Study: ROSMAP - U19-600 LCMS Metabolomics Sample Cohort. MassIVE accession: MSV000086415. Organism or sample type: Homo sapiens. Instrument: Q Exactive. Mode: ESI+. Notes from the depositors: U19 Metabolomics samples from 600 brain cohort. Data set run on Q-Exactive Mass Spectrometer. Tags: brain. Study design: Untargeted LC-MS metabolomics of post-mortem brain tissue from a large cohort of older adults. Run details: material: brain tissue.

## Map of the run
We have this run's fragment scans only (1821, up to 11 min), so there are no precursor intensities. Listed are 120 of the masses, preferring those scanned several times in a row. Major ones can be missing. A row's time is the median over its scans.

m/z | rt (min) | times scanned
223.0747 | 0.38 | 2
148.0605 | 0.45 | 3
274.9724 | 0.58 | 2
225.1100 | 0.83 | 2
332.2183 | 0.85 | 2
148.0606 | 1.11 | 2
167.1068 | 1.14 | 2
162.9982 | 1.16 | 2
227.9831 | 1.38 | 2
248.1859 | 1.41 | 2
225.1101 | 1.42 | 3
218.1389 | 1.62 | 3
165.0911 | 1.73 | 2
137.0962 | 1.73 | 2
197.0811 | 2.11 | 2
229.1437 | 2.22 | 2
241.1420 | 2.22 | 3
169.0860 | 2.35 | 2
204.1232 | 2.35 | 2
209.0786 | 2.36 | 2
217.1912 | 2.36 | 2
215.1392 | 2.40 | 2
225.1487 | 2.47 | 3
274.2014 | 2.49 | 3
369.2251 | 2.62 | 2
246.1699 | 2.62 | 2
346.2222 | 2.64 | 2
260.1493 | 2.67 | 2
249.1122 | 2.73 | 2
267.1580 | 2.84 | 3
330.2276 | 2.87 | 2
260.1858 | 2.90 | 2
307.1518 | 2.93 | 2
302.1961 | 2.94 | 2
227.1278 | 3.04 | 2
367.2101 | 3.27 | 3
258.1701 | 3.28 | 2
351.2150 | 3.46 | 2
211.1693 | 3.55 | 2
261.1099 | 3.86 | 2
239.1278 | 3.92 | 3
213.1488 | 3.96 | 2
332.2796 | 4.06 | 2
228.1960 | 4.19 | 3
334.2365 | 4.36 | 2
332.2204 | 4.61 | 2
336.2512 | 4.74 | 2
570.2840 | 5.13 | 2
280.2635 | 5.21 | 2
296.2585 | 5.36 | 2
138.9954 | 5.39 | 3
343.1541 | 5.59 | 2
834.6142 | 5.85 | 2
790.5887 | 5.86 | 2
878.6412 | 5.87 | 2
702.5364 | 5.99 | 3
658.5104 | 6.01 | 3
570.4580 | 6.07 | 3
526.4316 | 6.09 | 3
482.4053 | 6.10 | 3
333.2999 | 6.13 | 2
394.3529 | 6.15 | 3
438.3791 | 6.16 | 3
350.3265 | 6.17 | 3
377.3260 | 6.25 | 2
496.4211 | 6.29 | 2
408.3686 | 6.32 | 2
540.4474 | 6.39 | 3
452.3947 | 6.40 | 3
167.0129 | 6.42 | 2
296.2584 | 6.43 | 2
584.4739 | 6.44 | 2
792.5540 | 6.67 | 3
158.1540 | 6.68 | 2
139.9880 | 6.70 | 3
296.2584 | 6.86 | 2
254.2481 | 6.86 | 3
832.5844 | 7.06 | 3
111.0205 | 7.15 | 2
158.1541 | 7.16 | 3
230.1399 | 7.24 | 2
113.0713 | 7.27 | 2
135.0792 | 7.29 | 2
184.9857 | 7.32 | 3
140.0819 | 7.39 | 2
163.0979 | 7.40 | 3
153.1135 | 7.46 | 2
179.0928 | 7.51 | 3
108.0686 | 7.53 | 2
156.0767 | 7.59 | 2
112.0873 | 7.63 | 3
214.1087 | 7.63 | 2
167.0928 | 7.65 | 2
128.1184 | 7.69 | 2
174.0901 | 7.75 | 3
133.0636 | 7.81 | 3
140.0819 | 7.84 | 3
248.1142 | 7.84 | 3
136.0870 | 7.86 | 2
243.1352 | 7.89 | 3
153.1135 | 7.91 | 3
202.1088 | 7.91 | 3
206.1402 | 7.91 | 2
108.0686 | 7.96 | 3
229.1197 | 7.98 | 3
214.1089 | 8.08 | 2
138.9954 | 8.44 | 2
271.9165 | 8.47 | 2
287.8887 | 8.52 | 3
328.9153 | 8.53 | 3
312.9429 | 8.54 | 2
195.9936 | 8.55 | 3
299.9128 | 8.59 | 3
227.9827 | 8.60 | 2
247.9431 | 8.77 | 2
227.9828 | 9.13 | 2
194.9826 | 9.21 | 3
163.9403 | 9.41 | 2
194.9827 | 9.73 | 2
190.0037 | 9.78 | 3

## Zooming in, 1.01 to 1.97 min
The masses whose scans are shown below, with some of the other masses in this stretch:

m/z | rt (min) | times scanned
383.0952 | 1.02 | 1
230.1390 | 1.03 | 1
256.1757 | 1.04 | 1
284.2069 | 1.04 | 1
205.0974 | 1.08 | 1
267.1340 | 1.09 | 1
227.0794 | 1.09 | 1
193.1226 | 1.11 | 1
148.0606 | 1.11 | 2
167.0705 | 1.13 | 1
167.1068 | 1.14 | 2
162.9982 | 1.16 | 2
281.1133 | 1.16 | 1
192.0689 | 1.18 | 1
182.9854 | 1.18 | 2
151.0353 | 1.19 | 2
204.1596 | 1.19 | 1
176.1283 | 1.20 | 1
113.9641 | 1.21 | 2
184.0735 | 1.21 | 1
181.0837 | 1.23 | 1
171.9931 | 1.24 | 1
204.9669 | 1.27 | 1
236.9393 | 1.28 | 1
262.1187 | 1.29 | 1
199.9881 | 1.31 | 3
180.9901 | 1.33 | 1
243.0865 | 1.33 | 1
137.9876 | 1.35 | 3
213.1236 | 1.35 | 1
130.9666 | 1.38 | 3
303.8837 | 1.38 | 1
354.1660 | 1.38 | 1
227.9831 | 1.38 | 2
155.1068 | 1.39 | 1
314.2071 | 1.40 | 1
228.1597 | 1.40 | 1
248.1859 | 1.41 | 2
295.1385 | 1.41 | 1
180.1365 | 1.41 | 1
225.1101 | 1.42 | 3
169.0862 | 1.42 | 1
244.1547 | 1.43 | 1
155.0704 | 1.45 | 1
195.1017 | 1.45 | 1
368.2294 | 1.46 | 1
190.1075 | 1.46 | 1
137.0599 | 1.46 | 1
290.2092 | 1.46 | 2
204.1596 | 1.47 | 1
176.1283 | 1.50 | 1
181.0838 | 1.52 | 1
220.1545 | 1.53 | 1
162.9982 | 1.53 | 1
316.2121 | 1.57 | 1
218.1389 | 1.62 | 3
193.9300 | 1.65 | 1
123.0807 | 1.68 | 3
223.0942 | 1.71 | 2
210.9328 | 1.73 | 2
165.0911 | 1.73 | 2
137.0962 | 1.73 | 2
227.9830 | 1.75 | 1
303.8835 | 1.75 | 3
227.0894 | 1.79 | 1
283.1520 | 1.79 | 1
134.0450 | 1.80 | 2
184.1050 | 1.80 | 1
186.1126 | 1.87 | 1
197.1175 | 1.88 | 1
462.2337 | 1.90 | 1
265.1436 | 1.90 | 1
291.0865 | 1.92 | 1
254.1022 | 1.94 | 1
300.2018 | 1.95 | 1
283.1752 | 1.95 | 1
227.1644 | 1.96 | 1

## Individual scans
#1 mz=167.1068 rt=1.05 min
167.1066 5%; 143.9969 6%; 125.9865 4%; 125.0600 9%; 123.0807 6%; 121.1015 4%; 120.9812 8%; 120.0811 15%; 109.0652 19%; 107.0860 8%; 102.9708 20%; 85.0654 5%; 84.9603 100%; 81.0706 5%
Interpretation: Fragments with one fitting formula: 125.0600 C7H9O2+, 123.0807 C8H11O+, 120.0811 C8H10N+, 109.0652 C7H9O+, 107.0860 C8H11+, 85.0654 C5H9O+.

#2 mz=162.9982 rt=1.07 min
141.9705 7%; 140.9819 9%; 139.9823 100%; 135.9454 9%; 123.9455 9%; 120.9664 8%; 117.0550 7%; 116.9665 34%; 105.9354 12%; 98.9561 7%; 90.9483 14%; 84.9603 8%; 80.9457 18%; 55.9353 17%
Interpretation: Likely inorganic or metal-containing ion.

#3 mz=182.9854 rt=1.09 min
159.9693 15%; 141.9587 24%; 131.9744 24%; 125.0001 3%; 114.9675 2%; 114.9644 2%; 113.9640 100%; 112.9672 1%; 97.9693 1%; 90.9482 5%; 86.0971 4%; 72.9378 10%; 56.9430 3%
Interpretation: Likely inorganic or metal-containing ion.

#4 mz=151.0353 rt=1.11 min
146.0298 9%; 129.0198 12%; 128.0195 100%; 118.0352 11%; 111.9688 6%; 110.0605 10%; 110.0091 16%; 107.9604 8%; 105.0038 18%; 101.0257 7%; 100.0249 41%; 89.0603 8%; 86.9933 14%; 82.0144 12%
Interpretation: Reads as magnesium adduct ion (MgC5H7N2O2+).

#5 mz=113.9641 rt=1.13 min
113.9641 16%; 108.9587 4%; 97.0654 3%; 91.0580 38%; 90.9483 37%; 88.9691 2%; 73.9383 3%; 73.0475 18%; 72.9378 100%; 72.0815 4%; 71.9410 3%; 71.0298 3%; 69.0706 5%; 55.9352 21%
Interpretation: Reads as iron adduct ion (FeC2H4NO+).

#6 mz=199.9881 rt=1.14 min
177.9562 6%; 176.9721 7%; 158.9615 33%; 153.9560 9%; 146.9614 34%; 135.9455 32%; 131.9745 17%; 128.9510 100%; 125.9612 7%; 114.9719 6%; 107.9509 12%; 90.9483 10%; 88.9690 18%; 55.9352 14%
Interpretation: Likely inorganic or metal-containing ion.

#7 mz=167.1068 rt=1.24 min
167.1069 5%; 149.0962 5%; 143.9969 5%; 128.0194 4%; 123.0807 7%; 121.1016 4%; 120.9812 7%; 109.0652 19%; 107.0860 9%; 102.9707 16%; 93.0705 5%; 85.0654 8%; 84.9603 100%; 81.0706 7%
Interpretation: Ion C10H15O2+, likely [M+H]+ of C10H14O2; structure open. Some main peaks are unassigned, so the spectrum may be mixed.

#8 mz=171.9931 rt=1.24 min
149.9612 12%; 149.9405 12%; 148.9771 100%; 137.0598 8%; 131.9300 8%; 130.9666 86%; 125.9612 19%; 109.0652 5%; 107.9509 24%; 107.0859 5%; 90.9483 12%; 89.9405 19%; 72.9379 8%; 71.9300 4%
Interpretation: Likely inorganic or metal-containing ion.

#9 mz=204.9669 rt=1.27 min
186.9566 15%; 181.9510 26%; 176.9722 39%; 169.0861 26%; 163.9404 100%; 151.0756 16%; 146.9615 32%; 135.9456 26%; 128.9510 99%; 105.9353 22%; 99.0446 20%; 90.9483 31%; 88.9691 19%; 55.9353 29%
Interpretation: Likely inorganic or metal-containing ion.

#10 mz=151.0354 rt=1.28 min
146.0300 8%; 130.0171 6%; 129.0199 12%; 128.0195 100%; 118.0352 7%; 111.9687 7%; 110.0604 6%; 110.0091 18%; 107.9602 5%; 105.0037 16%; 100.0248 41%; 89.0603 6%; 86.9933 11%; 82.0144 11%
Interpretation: Reads as magnesium adduct ion (MgC5H7N2O2+).

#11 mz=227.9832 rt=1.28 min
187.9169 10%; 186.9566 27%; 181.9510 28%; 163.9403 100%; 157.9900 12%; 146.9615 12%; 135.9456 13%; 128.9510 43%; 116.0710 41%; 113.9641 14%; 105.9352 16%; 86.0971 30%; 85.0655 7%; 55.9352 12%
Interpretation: Likely inorganic or metal-containing ion.

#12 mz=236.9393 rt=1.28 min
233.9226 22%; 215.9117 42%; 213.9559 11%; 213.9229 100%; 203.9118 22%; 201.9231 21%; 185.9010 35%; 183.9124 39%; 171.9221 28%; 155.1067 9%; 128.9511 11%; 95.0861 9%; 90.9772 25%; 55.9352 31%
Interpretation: Likely inorganic or metal-containing ion.

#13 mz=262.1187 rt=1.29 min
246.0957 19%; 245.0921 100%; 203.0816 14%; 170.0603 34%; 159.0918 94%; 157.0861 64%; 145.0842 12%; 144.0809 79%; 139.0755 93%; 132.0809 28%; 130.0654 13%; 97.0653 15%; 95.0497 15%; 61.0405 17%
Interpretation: [M+H]+ of C13H15N3O3; probably Trp-gly, NC(Cc1c[nH]c2ccccc12)C(=O)NCC(=O)O or a near isomer.
Annotated peaks: 245.0921 = C13H13N2O3+; 203.0816 = C11H11N2O2+; 170.0603 = C11H8NO+; 159.0918 = C10H11N2+; 157.0861 = C8H13O3+; 144.0809 = C10H10N+; 139.0755 = C8H11O2+; 132.0809 = C9H10N+; 130.0654 = C9H8N+; 97.0653 = C6H9O+; 95.0497 = C6H7O+

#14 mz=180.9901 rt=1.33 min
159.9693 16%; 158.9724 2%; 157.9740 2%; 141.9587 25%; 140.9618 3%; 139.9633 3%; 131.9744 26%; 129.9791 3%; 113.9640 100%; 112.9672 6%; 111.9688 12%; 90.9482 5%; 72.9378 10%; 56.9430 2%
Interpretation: Likely inorganic or metal-containing ion.

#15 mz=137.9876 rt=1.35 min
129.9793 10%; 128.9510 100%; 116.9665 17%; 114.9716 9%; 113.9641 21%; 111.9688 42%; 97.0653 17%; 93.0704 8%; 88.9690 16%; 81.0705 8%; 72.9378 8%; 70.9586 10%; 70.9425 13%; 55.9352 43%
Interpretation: Likely inorganic or metal-containing ion.

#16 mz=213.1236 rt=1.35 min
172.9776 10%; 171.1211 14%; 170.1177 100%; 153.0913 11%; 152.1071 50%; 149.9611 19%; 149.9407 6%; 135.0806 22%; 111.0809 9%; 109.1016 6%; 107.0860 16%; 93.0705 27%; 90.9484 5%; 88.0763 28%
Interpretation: Ion C10H17N2O3+, likely [M+H]+ of C10H16N2O3; structure open.
Annotated peaks: 170.1177 = C9H16NO2+; 153.0913 = C9H13O2+; 152.1071 = C9H14NO+; 135.0806 = C9H11O+; 111.0809 = C7H11O+; 109.1016 = C8H13+; 107.0860 = C8H11+; 93.0705 = C7H9+; 88.0763 = C4H10NO+

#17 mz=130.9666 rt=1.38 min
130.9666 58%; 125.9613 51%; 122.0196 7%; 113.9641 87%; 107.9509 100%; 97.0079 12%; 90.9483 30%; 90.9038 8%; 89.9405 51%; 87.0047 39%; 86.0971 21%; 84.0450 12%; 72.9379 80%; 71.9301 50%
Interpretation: Reads as iron adduct ion (FeC2H5NO2+).

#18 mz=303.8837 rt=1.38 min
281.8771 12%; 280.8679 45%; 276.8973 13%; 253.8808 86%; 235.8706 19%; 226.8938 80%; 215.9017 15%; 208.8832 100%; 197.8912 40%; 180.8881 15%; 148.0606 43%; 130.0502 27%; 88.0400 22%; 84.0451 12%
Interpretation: Likely inorganic or metal-containing ion.

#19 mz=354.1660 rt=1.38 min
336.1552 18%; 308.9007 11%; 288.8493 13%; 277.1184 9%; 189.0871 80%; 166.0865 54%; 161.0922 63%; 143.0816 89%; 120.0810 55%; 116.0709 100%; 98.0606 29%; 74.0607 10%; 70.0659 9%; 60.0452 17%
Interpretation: [M+H]+ of C16H23N3O6; probably Ser-Thr-Phe, CC(O)C(NC(=O)C(N)CO)C(=O)NC(Cc1ccccc1)C(=O)O or a near isomer.
Annotated peaks: 336.1552 = C16H22N3O5+; 277.1184 = C14H17N2O4+; 189.0871 = C7H13N2O4+; 166.0865 = C9H12NO2+; 161.0922 = C6H13N2O3+; 143.0816 = C6H11N2O2+; 120.0810 = C8H10N+; 116.0709 = C5H10NO2+; 98.0606 = C5H8NO+; 74.0607 = C3H8NO+; 70.0659 = C4H8N+; 60.0452 = C2H6NO+

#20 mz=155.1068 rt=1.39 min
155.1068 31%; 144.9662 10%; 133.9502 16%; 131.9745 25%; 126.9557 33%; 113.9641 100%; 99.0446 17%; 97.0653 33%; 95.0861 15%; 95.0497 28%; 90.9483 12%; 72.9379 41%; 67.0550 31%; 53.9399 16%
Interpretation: Ion C9H15O2+, likely [M+H]+ of C9H14O2; structure open. Some main peaks are unassigned, so the spectrum may be mixed.

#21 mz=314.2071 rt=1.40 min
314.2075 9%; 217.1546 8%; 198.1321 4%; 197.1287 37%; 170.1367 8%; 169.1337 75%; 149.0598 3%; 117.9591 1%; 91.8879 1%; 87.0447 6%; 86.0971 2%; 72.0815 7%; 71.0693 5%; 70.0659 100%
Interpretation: [M+H]+ of C15H27N3O4; probably Pro-Val-Val, CC(C)C(NC(=O)C(NC(=O)C1CCCN1)C(C)C)C(=O)O or a near isomer.
Annotated peaks: 314.2075 = C15H28N3O4+ (precursor); 217.1546 = C10H21N2O3+; 197.1287 = C10H17N2O2+; 169.1337 = C9H17N2O+; 87.0447 = C4H7O2+; 72.0815 = C4H10N+; 70.0659 = C4H8N+

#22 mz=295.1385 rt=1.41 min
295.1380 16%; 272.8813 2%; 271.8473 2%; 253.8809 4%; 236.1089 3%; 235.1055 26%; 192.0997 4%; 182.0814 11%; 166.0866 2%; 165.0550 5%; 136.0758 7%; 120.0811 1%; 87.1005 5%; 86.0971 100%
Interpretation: Fragments with one fitting formula: 136.0758 C8H10NO+, 86.0971 C5H12N+. Often a marker: 86.0971 (leucine or isoleucine immonium); isomers are possible.

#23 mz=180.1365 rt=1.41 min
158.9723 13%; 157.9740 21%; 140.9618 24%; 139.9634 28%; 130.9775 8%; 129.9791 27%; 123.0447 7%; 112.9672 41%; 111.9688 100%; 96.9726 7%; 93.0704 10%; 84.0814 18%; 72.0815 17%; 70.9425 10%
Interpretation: Fragments with one fitting formula: 84.0814 C5H10N+. Often a marker: 84.0814 (lysine or pipecolate immonium); isomers are possible.

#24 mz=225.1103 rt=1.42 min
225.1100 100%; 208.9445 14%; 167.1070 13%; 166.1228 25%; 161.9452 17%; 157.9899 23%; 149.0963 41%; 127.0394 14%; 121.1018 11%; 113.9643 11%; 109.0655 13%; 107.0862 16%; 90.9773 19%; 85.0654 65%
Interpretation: Ion C10H18NaO4+, likely [M+Na]+ of C10H18O4; structure open. This scan alone may not settle the call.
Annotated peaks: 225.1100 = C10H18NaO4+ (precursor); 167.1070 = C10H15O2+; 149.0963 = C10H13O+; 127.0394 = C6H7O3+; 121.1018 = C9H13+; 109.0655 = C7H9O+; 107.0862 = C8H11+; 85.0654 = C5H9O+

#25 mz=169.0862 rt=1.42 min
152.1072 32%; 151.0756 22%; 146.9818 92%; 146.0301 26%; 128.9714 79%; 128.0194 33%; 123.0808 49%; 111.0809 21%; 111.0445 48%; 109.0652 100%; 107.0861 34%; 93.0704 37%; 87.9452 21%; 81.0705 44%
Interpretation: Ion C9H13O3+, likely [M+H]+ of C9H12O3; structure open. This scan alone may not settle the call.
Annotated peaks: 151.0756 = C9H11O2+; 123.0808 = C8H11O+; 111.0809 = C7H11O+; 111.0445 = C6H7O2+; 109.0652 = C7H9O+; 107.0861 = C8H11+; 93.0704 = C7H9+; 81.0705 = C6H9+
Candidates for C9H12O3 [M+H]+, with the chance of each: 3-methyl-2-(3-oxobutyl)-2H-furan-5-one, CC(=O)CCC1OC(=O)C=C1C (0.09); CC(=O)CCC1=C(C)COC1=O (in silico) (0.04); something else (0.87)

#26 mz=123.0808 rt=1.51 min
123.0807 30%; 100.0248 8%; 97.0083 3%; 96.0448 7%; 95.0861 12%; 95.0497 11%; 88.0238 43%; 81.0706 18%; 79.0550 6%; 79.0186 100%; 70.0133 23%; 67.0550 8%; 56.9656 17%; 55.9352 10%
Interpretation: Ion C8H11O+, likely [M+H]+ of C8H10O; structure open.
Annotated peaks: 123.0807 = C8H11O+ (precursor); 95.0861 = C7H11+; 95.0497 = C6H7O+; 81.0706 = C6H9+; 79.0550 = C6H7+; 79.0186 = C5H3O+; 67.0550 = C5H7+

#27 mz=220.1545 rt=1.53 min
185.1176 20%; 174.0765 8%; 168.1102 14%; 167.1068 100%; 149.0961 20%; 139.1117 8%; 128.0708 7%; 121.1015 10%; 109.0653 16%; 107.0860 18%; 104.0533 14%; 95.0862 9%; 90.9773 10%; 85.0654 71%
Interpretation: Ion C10H22NO4+, likely [M+NH4]+ of C10H18O4; structure open.
Annotated peaks: 185.1176 = C10H17O3+; 167.1068 = C10H15O2+; 149.0961 = C10H13O+; 139.1117 = C9H15O+; 121.1015 = C9H13+; 109.0653 = C7H9O+; 107.0860 = C8H11+; 95.0862 = C7H11+; 85.0654 = C5H9O+

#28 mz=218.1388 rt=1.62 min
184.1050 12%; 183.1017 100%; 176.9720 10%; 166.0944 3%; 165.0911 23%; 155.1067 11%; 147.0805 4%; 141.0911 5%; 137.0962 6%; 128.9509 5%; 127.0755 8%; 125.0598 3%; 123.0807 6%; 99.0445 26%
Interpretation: Ion formula C10H20NO4+; adduct and structure open.
Annotated peaks: 183.1017 = C10H15O3+; 165.0911 = C10H13O2+; 155.1067 = C9H15O2+; 141.0911 = C8H13O2+; 137.0962 = C9H13O+; 127.0755 = C7H11O2+; 123.0807 = C8H11O+; 99.0445 = C5H7O2+

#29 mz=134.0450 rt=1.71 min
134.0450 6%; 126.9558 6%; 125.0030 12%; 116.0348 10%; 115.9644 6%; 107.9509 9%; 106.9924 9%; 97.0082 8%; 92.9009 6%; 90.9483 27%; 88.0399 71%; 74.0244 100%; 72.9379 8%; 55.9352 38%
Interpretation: C4H7NO4, seen as [M+H]+; assigned to Aspartic acid, NC(CC(=O)O)C(=O)O. Likely class: Carboxylic acids and derivatives.
Annotated peaks: 134.0450 = C4H8NO4+ (precursor); 116.0348 = C4H6NO3+; 88.0399 = C3H6NO2+; 74.0244 = C2H4NO2+
Candidates for C4H7NO4 [M+H]+, with the chance of each: Aspartic acid, NC(CC(=O)O)C(=O)O (0.95); something else (0.05)

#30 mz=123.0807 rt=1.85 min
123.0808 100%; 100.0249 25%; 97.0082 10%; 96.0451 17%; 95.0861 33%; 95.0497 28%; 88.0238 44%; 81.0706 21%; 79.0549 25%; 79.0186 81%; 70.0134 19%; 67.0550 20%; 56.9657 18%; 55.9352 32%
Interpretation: Ion C8H11O+, likely [M+H]+ of C8H10O; structure open.
Annotated peaks: 123.0808 = C8H11O+ (precursor); 95.0861 = C7H11+; 95.0497 = C6H7O+; 81.0706 = C6H9+; 79.0549 = C6H7+; 79.0186 = C5H3O+; 67.0550 = C5H7+

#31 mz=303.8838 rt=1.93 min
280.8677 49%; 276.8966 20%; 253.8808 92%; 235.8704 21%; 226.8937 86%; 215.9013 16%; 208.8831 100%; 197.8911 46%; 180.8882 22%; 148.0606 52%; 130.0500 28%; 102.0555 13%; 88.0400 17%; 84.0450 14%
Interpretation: Likely inorganic or metal-containing ion.

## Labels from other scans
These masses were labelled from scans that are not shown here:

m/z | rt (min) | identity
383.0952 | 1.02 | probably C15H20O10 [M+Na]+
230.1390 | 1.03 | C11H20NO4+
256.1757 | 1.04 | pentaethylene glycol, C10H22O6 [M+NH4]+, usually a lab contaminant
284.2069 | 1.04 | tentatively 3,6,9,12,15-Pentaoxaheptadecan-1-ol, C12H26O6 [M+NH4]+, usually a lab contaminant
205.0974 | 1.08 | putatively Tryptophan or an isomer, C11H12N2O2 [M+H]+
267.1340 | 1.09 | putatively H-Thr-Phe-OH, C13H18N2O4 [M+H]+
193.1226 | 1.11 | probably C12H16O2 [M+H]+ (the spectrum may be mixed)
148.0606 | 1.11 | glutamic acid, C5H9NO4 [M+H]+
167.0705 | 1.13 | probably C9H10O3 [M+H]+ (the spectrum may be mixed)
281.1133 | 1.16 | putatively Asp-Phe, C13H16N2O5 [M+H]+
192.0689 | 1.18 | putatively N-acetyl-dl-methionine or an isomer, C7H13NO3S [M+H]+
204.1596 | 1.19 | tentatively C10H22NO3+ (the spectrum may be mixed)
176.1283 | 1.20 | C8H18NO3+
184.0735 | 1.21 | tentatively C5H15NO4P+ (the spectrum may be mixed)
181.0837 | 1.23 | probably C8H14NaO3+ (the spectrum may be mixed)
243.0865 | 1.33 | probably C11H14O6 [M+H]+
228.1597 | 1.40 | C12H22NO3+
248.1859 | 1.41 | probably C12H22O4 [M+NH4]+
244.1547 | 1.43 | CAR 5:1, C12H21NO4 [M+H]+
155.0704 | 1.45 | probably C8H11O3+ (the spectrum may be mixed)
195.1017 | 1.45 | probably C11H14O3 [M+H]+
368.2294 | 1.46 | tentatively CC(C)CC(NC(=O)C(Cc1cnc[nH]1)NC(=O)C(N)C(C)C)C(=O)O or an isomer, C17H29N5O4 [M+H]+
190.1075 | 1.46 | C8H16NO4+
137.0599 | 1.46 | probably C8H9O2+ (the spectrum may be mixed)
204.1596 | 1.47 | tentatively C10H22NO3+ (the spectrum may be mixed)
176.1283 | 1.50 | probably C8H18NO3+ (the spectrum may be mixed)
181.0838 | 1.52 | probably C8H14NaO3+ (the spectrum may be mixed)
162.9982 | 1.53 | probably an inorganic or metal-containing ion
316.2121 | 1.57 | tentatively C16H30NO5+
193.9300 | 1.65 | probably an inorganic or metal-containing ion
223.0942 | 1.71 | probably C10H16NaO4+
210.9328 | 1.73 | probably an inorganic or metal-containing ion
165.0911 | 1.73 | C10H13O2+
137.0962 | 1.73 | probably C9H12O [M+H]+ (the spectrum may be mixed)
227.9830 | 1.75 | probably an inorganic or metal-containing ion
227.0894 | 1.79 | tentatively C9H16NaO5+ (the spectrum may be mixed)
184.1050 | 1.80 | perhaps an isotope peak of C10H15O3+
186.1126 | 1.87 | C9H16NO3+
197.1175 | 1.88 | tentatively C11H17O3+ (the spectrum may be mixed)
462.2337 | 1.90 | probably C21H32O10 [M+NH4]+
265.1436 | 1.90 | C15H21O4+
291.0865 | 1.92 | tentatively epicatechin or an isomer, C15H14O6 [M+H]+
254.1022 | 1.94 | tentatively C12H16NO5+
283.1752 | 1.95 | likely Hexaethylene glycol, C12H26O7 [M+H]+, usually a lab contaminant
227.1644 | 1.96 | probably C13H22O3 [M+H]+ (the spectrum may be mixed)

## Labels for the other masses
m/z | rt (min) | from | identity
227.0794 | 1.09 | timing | probably [M+Na]+ of the molecule that gives 205.0974 (putatively Tryptophan or an isomer)
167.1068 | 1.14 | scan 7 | probably C10H14O2 [M+H]+ (the spectrum may be mixed)
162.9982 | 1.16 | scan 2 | probably an inorganic or metal-containing ion
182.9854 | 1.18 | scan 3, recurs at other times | probably an inorganic or metal-containing ion (perhaps background, or a peak's tail)
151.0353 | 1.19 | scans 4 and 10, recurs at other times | probably a magnesium adduct ion (perhaps background, or a peak's tail)
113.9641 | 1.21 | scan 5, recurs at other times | probably an iron adduct ion (perhaps background, or a peak's tail)
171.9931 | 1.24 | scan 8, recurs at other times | probably an inorganic or metal-containing ion (perhaps background, or a peak's tail)
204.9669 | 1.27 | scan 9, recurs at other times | probably an inorganic or metal-containing ion (perhaps background, or a peak's tail)
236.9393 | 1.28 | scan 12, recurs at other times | probably an inorganic or metal-containing ion (perhaps background, or a peak's tail)
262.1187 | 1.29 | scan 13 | likely Trp-gly or an isomer, C13H15N3O3 [M+H]+
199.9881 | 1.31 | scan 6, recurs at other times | probably an inorganic or metal-containing ion (perhaps background, or a peak's tail)
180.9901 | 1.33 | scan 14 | probably an inorganic or metal-containing ion
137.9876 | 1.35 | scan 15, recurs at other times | probably an inorganic or metal-containing ion (perhaps background, or a peak's tail)
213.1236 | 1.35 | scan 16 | probably C10H16N2O3 [M+H]+
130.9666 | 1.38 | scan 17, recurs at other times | probably an iron adduct ion (perhaps background, or a peak's tail)
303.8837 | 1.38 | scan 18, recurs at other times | probably an inorganic or metal-containing ion (perhaps background, or a peak's tail)
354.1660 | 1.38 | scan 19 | likely Ser-Thr-Phe or an isomer, C16H23N3O6 [M+H]+
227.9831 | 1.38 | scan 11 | probably an inorganic or metal-containing ion
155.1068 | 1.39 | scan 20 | probably C9H14O2 [M+H]+ (the spectrum may be mixed)
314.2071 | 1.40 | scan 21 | likely Pro-Val-Val or an isomer, C15H27N3O4 [M+H]+
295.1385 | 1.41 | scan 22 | unknown
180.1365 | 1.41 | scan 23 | unknown
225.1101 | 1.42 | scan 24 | probably C10H18O4 [M+Na]+
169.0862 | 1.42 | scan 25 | probably C9H12O3 [M+H]+
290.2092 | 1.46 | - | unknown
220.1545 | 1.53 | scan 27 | probably C10H18O4 [M+NH4]+
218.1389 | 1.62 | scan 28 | C10H20NO4+
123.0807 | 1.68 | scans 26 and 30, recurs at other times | probably C8H10O [M+H]+ (perhaps background, or a peak's tail)
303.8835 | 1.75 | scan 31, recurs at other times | probably an inorganic or metal-containing ion (perhaps background, or a peak's tail)
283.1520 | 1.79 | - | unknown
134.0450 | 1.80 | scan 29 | Aspartic acid, C4H7NO4 [M+H]+
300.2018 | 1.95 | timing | probably [M+NH4]+ of the molecule that gives 283.1752 (likely Hexaethylene glycol), usually a lab contaminant

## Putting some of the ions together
- At 1.08 min, 2 masses probably come from one molecule, putatively Tryptophan or an isomer (C11H12N2O2): 205.0974 [M+H]+ and 227.0794 [M+Na]+.
- At 1.95 min, 2 masses probably come from one molecule, likely Hexaethylene glycol (C12H26O7), usually a lab contaminant: 283.1752 [M+H]+ and 300.2018 [M+NH4]+.